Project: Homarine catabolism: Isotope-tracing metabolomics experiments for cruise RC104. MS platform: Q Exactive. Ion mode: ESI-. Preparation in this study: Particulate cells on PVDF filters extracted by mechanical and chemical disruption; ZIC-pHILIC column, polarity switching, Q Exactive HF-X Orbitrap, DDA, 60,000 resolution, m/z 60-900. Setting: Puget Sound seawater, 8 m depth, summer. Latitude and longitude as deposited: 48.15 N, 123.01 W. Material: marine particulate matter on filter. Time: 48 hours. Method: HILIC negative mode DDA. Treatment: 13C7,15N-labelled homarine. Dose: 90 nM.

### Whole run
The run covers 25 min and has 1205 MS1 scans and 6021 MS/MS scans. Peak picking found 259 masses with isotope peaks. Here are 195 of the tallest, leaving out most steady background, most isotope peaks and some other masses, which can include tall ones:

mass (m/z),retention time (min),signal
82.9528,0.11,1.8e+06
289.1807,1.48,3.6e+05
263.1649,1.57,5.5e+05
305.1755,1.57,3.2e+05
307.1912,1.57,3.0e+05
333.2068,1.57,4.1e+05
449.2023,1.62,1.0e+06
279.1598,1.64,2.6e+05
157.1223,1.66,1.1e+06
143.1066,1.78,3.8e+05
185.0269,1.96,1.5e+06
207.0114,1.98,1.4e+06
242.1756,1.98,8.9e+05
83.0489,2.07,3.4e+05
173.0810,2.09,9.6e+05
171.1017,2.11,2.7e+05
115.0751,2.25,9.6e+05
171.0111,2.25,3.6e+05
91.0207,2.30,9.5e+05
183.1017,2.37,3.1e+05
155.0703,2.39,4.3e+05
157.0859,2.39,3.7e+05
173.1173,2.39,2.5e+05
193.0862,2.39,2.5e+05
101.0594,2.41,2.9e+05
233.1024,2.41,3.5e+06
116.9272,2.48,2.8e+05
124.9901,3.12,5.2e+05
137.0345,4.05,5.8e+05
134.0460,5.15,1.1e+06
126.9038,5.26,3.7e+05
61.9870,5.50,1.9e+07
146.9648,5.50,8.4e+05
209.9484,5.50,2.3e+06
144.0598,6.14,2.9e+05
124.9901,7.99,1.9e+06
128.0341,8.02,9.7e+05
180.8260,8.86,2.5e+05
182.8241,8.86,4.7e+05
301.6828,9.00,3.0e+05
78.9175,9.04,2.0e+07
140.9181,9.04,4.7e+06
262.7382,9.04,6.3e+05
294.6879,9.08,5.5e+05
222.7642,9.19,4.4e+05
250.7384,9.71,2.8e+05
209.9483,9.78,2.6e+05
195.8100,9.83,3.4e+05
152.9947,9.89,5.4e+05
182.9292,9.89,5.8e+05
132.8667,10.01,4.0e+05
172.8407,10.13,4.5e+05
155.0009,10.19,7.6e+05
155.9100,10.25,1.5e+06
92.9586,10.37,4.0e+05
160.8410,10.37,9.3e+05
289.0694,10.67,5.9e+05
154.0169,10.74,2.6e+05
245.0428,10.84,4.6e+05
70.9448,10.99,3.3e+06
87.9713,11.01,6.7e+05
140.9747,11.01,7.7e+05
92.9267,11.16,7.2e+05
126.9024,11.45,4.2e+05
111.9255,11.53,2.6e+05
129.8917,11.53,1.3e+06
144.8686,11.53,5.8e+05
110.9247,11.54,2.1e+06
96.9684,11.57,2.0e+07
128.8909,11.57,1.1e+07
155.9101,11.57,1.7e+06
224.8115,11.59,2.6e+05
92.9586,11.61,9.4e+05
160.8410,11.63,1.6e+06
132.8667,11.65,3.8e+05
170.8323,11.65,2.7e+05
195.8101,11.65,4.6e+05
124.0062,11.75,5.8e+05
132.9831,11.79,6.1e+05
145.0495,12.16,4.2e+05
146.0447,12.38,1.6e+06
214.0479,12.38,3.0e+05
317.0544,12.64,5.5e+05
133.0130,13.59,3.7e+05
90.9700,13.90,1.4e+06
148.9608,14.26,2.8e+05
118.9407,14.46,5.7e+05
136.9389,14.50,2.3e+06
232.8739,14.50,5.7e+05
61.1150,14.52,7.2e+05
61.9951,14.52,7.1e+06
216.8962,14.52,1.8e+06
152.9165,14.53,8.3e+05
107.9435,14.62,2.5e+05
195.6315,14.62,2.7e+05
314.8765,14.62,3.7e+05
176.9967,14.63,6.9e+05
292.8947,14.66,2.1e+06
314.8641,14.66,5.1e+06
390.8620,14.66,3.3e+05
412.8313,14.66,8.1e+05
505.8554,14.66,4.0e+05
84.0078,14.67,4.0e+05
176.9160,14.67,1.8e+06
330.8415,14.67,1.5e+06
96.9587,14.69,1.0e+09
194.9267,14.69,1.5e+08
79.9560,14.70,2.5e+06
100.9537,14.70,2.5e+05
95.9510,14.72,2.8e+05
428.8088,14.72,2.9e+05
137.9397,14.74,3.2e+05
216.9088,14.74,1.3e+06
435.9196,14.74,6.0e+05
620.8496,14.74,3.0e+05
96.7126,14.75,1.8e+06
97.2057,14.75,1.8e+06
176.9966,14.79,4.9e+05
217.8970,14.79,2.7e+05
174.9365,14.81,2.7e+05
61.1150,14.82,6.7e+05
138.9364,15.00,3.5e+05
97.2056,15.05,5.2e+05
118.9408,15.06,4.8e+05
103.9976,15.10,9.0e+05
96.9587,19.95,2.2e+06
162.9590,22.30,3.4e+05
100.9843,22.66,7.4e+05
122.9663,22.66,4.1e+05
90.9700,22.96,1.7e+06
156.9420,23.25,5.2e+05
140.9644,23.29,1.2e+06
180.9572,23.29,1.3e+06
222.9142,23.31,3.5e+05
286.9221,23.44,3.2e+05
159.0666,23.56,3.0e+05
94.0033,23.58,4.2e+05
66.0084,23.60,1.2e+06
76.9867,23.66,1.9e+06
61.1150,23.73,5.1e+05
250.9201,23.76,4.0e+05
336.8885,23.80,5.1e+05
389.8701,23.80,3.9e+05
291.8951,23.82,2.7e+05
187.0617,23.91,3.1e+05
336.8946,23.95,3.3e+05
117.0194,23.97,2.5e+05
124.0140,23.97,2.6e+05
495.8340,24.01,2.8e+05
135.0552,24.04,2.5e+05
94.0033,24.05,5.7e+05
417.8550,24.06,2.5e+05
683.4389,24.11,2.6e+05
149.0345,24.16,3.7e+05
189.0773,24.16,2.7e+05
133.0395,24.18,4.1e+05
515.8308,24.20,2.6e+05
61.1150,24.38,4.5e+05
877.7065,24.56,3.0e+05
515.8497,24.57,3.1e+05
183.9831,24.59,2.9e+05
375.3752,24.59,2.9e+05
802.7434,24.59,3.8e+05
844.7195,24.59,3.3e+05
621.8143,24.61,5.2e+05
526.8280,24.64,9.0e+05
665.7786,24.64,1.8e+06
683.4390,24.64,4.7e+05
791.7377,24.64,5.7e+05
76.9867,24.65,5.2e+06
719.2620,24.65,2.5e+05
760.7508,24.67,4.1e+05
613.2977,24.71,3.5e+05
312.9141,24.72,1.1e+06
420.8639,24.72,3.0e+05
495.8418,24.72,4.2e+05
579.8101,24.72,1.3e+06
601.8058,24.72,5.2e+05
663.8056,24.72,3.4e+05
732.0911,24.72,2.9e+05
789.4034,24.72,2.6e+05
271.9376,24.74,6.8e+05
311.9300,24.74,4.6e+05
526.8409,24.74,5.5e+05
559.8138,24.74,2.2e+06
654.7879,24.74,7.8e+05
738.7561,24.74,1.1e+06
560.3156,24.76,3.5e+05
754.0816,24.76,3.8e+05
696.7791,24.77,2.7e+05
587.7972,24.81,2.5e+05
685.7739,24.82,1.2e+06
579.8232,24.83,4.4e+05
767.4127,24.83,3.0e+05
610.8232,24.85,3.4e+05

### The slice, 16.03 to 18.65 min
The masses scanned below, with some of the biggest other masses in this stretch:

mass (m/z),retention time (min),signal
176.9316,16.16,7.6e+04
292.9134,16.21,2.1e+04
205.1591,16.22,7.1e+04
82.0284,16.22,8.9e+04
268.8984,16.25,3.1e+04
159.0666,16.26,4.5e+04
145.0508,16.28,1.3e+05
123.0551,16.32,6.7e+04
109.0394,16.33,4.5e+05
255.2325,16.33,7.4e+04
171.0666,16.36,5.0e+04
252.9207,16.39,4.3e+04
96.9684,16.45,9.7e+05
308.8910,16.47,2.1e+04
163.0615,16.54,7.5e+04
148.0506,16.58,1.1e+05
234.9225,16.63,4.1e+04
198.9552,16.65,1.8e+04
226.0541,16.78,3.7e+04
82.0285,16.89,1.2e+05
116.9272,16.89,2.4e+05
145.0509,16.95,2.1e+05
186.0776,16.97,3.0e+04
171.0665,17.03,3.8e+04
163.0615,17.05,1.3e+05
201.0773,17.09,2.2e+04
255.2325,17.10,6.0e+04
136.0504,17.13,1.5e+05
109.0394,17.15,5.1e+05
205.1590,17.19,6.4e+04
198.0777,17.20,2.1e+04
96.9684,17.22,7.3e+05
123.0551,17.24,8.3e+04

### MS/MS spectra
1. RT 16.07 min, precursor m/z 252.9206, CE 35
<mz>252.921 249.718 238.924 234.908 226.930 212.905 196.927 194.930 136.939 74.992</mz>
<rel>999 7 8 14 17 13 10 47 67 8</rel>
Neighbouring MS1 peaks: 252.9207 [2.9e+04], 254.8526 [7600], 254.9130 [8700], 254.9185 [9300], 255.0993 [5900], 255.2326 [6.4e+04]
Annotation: Likely inorganic or metal-containing ion. Confidence 0.80.

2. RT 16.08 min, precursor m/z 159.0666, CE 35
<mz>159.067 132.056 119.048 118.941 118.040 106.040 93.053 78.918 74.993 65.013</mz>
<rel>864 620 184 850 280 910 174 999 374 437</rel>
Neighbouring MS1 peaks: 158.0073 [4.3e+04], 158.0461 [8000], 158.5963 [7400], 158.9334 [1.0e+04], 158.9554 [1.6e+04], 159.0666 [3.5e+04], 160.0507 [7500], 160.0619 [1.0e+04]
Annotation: Ion formula probably C8H7N4-. This spectrum alone may not be enough to confirm it. The spectrum may be mixed.

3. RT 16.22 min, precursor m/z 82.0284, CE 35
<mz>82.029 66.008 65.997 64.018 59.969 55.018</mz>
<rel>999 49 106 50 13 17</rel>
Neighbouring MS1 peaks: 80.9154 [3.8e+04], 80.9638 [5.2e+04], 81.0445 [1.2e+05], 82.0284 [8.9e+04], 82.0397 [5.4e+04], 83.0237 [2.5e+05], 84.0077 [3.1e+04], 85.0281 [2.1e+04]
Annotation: Precursor loses H2O to 64.018, HCN to 55.018. Formula: undetermined. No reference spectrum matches.

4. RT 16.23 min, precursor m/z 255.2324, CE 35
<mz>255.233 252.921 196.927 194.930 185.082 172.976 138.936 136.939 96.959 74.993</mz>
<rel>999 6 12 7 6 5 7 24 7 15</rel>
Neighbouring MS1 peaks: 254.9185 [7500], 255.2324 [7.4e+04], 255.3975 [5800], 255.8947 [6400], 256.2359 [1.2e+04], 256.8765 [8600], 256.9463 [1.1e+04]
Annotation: Ion C16H31O2-, likely [M-H]- of C16H32O2; structure open.

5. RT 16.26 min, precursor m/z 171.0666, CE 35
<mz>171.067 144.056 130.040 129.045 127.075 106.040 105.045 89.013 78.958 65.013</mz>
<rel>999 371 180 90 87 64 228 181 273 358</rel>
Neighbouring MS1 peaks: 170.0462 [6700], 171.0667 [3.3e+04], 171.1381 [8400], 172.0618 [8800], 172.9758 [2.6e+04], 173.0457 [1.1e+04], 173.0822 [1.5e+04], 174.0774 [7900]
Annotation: Ion formula probably C9H7N4-. This spectrum alone may not be enough to confirm it.

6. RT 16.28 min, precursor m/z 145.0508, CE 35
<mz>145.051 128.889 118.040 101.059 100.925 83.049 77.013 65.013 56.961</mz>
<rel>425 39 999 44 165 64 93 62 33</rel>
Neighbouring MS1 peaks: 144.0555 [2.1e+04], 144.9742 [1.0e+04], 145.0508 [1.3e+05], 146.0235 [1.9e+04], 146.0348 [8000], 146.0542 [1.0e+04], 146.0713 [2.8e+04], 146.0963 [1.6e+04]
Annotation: Ion formula probably C6H9O4-. This spectrum alone may not be enough to confirm it. Much of the strong signal is not assigned to this ion.

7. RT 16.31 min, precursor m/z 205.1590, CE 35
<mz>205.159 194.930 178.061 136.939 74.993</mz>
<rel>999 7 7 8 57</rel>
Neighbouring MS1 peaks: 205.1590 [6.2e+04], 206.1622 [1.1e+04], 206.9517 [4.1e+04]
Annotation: Ion formula probably C14H21O-. A better scan would help confirm this.

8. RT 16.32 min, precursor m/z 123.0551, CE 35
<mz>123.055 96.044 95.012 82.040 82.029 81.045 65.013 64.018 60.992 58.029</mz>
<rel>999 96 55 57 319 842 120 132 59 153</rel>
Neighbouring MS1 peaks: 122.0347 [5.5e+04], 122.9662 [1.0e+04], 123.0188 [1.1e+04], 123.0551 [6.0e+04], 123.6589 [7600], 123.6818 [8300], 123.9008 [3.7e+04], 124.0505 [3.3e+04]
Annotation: Precursor loses HCN to 96.044, C2H2O to 81.045. Formula: undetermined. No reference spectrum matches.

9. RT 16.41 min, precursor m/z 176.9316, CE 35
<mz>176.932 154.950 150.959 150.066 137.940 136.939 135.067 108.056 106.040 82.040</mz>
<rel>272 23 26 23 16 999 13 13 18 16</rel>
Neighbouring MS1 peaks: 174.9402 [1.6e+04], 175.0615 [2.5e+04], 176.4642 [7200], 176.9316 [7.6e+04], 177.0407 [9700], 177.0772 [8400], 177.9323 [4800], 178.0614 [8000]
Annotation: Likely inorganic or metal-containing ion. Confidence 0.80.

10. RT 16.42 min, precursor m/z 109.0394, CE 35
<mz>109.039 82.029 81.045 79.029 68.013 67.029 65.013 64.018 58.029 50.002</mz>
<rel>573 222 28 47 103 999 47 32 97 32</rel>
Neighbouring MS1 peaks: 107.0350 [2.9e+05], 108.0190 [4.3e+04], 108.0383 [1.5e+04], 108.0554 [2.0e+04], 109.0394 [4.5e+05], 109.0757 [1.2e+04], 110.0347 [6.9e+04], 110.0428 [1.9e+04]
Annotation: Precursor loses HCN to 82.029, C2H2O to 67.029. Formula: undetermined. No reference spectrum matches.

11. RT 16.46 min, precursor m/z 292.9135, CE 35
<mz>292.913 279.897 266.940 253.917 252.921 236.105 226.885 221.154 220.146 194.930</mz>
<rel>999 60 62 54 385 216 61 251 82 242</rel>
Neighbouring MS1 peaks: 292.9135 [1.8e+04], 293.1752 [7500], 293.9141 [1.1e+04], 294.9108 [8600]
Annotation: Likely inorganic or metal-containing ion. Confidence 0.80.

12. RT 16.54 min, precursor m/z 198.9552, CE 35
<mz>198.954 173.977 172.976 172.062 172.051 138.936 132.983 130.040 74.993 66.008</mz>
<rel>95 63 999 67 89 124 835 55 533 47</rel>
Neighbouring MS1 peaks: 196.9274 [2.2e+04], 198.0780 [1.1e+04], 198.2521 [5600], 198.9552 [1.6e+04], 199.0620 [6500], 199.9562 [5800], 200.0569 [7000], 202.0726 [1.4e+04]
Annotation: Likely inorganic or metal-containing ion. Confidence 0.80.

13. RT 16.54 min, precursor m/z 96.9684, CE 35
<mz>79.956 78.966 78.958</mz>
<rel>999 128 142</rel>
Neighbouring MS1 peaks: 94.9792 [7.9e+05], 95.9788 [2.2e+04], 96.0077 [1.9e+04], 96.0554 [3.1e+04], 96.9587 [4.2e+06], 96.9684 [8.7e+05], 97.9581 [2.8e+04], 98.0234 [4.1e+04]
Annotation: Likely inorganic or metal-containing ion. A better scan would help confirm this. Confidence 0.78. The spectrum may be mixed.

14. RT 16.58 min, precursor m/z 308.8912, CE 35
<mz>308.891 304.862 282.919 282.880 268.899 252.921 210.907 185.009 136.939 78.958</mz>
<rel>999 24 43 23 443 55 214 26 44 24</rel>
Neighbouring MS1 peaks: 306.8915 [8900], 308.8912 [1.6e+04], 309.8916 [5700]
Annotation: Likely inorganic or metal-containing ion. Confidence 0.80.

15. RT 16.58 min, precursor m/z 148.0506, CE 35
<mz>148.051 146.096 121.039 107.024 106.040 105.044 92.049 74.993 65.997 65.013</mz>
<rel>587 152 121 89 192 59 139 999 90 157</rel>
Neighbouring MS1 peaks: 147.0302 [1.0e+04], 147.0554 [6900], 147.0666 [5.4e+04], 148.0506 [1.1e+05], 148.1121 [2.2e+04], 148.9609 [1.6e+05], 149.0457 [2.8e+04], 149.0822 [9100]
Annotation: Precursor loses HCN to 121.039, C2H2O to 106.040. Formula: undetermined. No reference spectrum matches.

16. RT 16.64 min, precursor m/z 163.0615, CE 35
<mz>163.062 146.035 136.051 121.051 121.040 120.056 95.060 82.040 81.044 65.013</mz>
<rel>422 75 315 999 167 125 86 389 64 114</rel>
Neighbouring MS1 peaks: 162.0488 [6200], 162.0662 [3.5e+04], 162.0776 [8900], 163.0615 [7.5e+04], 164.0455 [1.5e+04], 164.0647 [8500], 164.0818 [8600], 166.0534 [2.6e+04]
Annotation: Ion formula probably C7H7N4O-. This ion alone may not settle the call.

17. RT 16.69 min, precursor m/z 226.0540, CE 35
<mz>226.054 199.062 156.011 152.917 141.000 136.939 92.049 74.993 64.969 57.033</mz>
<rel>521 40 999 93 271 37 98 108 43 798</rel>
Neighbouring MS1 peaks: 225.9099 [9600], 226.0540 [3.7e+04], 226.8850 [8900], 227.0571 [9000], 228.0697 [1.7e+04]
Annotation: Ion formula probably C10H12NO3S-. This spectrum alone may not be enough to confirm it.

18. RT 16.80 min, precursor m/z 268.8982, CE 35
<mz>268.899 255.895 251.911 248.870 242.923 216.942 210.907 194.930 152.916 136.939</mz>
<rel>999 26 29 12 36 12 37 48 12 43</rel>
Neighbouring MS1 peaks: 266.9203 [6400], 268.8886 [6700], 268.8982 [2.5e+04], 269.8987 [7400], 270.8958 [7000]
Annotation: Likely inorganic or metal-containing ion. Confidence 0.80.

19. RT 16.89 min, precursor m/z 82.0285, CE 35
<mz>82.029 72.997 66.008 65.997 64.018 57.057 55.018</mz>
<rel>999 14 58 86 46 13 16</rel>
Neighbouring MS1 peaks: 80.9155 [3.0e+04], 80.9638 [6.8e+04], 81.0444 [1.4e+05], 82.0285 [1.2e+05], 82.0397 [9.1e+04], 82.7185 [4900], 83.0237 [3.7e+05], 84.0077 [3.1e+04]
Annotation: Precursor loses H2O to 64.018, HCN to 55.018. Formula: undetermined. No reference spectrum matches.

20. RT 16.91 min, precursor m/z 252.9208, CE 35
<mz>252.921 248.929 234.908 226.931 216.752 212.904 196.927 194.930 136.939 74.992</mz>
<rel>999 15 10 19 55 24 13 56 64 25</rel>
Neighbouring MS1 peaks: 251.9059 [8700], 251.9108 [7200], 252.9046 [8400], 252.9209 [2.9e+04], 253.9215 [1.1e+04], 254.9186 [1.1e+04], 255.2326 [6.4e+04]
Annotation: Likely inorganic or metal-containing ion. Confidence 0.80.

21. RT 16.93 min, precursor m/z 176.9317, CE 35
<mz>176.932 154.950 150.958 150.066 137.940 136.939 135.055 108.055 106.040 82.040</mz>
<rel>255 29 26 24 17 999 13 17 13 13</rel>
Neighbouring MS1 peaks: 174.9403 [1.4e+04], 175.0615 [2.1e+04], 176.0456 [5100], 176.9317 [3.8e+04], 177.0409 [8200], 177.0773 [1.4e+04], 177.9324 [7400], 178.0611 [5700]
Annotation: Likely inorganic or metal-containing ion. Confidence 0.80.

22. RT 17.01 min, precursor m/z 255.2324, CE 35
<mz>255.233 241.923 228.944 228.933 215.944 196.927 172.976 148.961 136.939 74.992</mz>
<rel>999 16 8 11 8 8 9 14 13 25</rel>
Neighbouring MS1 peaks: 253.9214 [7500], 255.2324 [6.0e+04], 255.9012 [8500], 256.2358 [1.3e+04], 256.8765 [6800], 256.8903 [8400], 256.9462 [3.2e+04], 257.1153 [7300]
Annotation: Likely inorganic or metal-containing ion. Confidence 0.80.

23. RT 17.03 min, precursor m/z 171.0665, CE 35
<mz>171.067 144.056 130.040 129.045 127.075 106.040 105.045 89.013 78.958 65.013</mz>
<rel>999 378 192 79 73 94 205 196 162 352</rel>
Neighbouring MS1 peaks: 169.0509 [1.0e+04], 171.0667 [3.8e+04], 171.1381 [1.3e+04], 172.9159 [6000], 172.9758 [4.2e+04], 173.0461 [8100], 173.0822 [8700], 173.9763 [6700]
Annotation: Precursor loses HCN to 144.056. Formula: undetermined. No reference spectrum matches.

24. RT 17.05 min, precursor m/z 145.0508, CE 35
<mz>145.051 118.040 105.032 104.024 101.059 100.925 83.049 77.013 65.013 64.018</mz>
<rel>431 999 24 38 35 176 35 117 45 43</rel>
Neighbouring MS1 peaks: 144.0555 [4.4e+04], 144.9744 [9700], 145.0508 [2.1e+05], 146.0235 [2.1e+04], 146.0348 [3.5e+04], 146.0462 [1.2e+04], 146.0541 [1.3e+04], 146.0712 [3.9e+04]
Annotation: Ion formula probably C6H9O4-. This spectrum alone may not be enough to confirm it. Much of the strong signal is not assigned to this ion.

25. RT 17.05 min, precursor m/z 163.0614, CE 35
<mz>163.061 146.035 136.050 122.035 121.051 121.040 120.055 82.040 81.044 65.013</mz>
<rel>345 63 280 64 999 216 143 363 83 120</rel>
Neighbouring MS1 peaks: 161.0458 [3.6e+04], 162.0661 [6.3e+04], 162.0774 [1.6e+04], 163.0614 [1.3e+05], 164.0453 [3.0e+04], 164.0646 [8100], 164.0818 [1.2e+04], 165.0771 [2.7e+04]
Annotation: Precursor loses HCN to 136.050, C2H2O to 121.051, HNCO to 120.055. Formula: undetermined. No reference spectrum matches.

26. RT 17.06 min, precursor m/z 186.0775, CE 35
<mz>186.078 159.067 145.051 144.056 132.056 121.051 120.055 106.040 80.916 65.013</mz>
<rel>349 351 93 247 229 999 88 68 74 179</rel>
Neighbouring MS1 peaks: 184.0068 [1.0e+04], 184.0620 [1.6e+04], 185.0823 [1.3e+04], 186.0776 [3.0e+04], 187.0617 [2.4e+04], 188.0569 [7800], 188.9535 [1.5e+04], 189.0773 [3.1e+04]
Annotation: Ion formula C9H8N5-; adduct and structure open. A better scan would help confirm this.

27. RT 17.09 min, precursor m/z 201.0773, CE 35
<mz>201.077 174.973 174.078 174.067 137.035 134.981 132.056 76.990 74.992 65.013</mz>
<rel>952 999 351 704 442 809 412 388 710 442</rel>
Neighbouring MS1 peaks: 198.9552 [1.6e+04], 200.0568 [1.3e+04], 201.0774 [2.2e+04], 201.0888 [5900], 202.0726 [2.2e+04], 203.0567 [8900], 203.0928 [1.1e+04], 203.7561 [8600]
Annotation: Precursor loses HCN to 174.067. Formula: undetermined. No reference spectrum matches.

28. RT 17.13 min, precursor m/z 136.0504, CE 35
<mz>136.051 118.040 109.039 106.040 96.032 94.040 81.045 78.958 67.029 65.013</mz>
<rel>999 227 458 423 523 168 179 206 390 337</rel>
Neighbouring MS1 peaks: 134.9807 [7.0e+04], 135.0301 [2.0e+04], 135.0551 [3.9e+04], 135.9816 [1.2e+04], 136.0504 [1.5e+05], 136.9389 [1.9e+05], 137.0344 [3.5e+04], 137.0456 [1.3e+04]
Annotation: Precursor loses H2O to 118.040, HCN to 109.039, CH2O to 106.040, C2H2O to 94.040. Formula: undetermined. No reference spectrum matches.

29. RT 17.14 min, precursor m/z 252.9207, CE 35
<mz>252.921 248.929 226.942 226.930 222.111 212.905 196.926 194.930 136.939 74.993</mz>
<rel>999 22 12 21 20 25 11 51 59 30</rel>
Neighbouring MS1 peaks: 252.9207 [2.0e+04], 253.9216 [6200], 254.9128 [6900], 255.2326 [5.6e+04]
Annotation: Likely inorganic or metal-containing ion. Confidence 0.80.

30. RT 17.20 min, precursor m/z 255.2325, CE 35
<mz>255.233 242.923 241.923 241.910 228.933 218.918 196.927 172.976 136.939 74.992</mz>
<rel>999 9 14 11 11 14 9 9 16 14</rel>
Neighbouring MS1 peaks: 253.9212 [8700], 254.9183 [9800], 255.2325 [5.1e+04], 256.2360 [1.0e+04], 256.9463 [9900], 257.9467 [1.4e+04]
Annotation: Ion formula probably C16H31O2-.

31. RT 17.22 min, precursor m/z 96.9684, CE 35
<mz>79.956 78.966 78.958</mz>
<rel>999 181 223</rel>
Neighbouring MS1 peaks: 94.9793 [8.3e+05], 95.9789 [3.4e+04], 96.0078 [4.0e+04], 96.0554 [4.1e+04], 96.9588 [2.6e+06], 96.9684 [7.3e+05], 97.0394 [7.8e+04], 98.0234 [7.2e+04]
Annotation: Likely inorganic or metal-containing ion. A better scan would help confirm this. Confidence 0.78. The spectrum may be mixed.

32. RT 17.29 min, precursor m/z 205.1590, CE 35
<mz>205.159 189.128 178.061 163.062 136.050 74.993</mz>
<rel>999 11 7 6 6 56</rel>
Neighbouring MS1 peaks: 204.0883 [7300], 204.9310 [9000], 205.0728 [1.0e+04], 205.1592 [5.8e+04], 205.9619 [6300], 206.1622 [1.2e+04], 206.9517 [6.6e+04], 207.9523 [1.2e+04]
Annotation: Ion formula probably C14H21O-. A better scan would help confirm this.

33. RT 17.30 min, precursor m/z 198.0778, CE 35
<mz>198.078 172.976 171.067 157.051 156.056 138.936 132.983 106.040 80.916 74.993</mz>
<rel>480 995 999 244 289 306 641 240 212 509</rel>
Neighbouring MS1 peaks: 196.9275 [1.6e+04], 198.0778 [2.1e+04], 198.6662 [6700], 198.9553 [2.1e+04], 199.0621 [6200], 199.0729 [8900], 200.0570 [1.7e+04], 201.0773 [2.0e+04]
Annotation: Precursor loses HCN to 171.067. Low-mass fragments fit 157.051 C7H9O4-. Formula: undetermined. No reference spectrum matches.

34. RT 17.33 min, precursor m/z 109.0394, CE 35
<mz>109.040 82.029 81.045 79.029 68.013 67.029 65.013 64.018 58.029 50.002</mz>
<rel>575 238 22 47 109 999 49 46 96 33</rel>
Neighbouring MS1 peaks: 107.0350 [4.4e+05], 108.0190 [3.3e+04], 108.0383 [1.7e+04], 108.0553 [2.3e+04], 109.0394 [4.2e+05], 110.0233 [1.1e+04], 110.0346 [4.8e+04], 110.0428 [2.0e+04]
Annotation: Precursor loses HCN to 82.029, C2H2O to 67.029. Formula: undetermined. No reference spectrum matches.

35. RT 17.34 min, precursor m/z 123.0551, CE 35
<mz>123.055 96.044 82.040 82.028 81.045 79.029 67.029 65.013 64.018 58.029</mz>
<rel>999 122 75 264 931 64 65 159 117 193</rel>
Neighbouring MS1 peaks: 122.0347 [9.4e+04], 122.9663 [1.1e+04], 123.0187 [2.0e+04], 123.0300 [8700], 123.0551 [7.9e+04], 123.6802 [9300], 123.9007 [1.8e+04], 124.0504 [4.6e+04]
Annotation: Precursor loses HCN to 96.044, C2H2O to 81.045. Formula: undetermined. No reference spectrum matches.

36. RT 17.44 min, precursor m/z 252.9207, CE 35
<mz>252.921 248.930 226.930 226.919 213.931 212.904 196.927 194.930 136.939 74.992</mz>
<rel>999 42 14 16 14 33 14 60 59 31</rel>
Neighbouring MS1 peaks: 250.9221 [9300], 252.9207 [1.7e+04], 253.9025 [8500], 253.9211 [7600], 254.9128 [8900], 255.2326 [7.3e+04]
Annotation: Likely inorganic or metal-containing ion. Confidence 0.80.

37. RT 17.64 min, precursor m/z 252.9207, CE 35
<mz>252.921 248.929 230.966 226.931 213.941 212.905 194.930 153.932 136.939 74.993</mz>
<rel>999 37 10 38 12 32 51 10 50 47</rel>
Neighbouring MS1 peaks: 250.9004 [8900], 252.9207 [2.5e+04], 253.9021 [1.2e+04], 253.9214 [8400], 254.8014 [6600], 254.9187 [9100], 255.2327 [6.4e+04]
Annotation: Likely inorganic or metal-containing ion. Confidence 0.80.

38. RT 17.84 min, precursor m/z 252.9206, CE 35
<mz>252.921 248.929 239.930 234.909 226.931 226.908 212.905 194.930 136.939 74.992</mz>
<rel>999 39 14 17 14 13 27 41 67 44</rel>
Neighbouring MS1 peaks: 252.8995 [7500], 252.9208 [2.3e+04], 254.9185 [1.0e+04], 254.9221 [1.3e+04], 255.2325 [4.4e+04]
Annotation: Likely inorganic or metal-containing ion. Confidence 0.80.

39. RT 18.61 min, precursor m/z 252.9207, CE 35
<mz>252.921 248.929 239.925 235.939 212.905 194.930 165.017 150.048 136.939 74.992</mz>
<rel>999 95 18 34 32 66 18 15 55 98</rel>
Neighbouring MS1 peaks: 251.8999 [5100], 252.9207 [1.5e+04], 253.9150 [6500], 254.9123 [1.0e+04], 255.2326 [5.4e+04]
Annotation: Likely inorganic or metal-containing ion. Confidence 0.80.

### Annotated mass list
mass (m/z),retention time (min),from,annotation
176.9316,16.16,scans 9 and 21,probably an inorganic or metal-containing ion
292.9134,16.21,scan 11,probably an inorganic or metal-containing ion
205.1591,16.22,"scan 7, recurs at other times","tentatively C14H21O- (perhaps background, or a peak's tail)"
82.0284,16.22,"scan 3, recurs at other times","unknown (perhaps background, or a peak's tail)"
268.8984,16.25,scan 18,probably an inorganic or metal-containing ion
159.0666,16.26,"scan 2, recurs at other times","tentatively C8H7N4- (the spectrum may be mixed) (perhaps background, or a peak's tail)"
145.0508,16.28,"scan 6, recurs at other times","tentatively C6H9O4- (the spectrum may be mixed) (perhaps background, or a peak's tail)"
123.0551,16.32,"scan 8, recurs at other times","unknown (perhaps background, or a peak's tail)"
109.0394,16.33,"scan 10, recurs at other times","unknown (perhaps background, or a peak's tail)"
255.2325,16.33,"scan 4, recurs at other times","probably C16H32O2 [M-H]- (perhaps background, or a peak's tail)"
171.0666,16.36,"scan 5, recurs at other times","tentatively C9H7N4- (perhaps background, or a peak's tail)"
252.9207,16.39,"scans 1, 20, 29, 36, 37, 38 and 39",probably an inorganic or metal-containing ion
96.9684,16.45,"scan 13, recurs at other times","probably an inorganic or metal-containing ion (perhaps background, or a peak's tail)"
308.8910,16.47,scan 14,probably an inorganic or metal-containing ion
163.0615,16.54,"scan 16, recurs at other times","tentatively C7H7N4O- (perhaps background, or a peak's tail)"
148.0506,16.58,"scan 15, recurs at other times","unknown (perhaps background, or a peak's tail)"
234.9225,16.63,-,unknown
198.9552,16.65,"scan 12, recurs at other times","probably an inorganic or metal-containing ion (perhaps background, or a peak's tail)"
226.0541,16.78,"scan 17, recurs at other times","tentatively C10H12NO3S- (perhaps background, or a peak's tail)"
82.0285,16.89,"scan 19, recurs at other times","unknown (perhaps background, or a peak's tail)"
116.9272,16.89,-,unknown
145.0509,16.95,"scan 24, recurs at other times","tentatively C6H9O4- (the spectrum may be mixed) (perhaps background, or a peak's tail)"
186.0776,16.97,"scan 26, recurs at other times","probably C9H8N5- (perhaps background, or a peak's tail)"
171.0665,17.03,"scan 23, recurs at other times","unknown (perhaps background, or a peak's tail)"
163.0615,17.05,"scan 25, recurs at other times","unknown (perhaps background, or a peak's tail)"
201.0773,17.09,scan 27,unknown
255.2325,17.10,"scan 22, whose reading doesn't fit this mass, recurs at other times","unknown (perhaps background, or a peak's tail)"
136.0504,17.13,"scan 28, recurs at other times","unknown (perhaps background, or a peak's tail)"
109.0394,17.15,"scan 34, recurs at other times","unknown (perhaps background, or a peak's tail)"
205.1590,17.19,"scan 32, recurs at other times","tentatively C14H21O- (perhaps background, or a peak's tail)"
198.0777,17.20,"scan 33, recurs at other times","unknown (perhaps background, or a peak's tail)"
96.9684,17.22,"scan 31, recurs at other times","probably an inorganic or metal-containing ion (perhaps background, or a peak's tail)"
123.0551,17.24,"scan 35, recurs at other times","unknown (perhaps background, or a peak's tail)"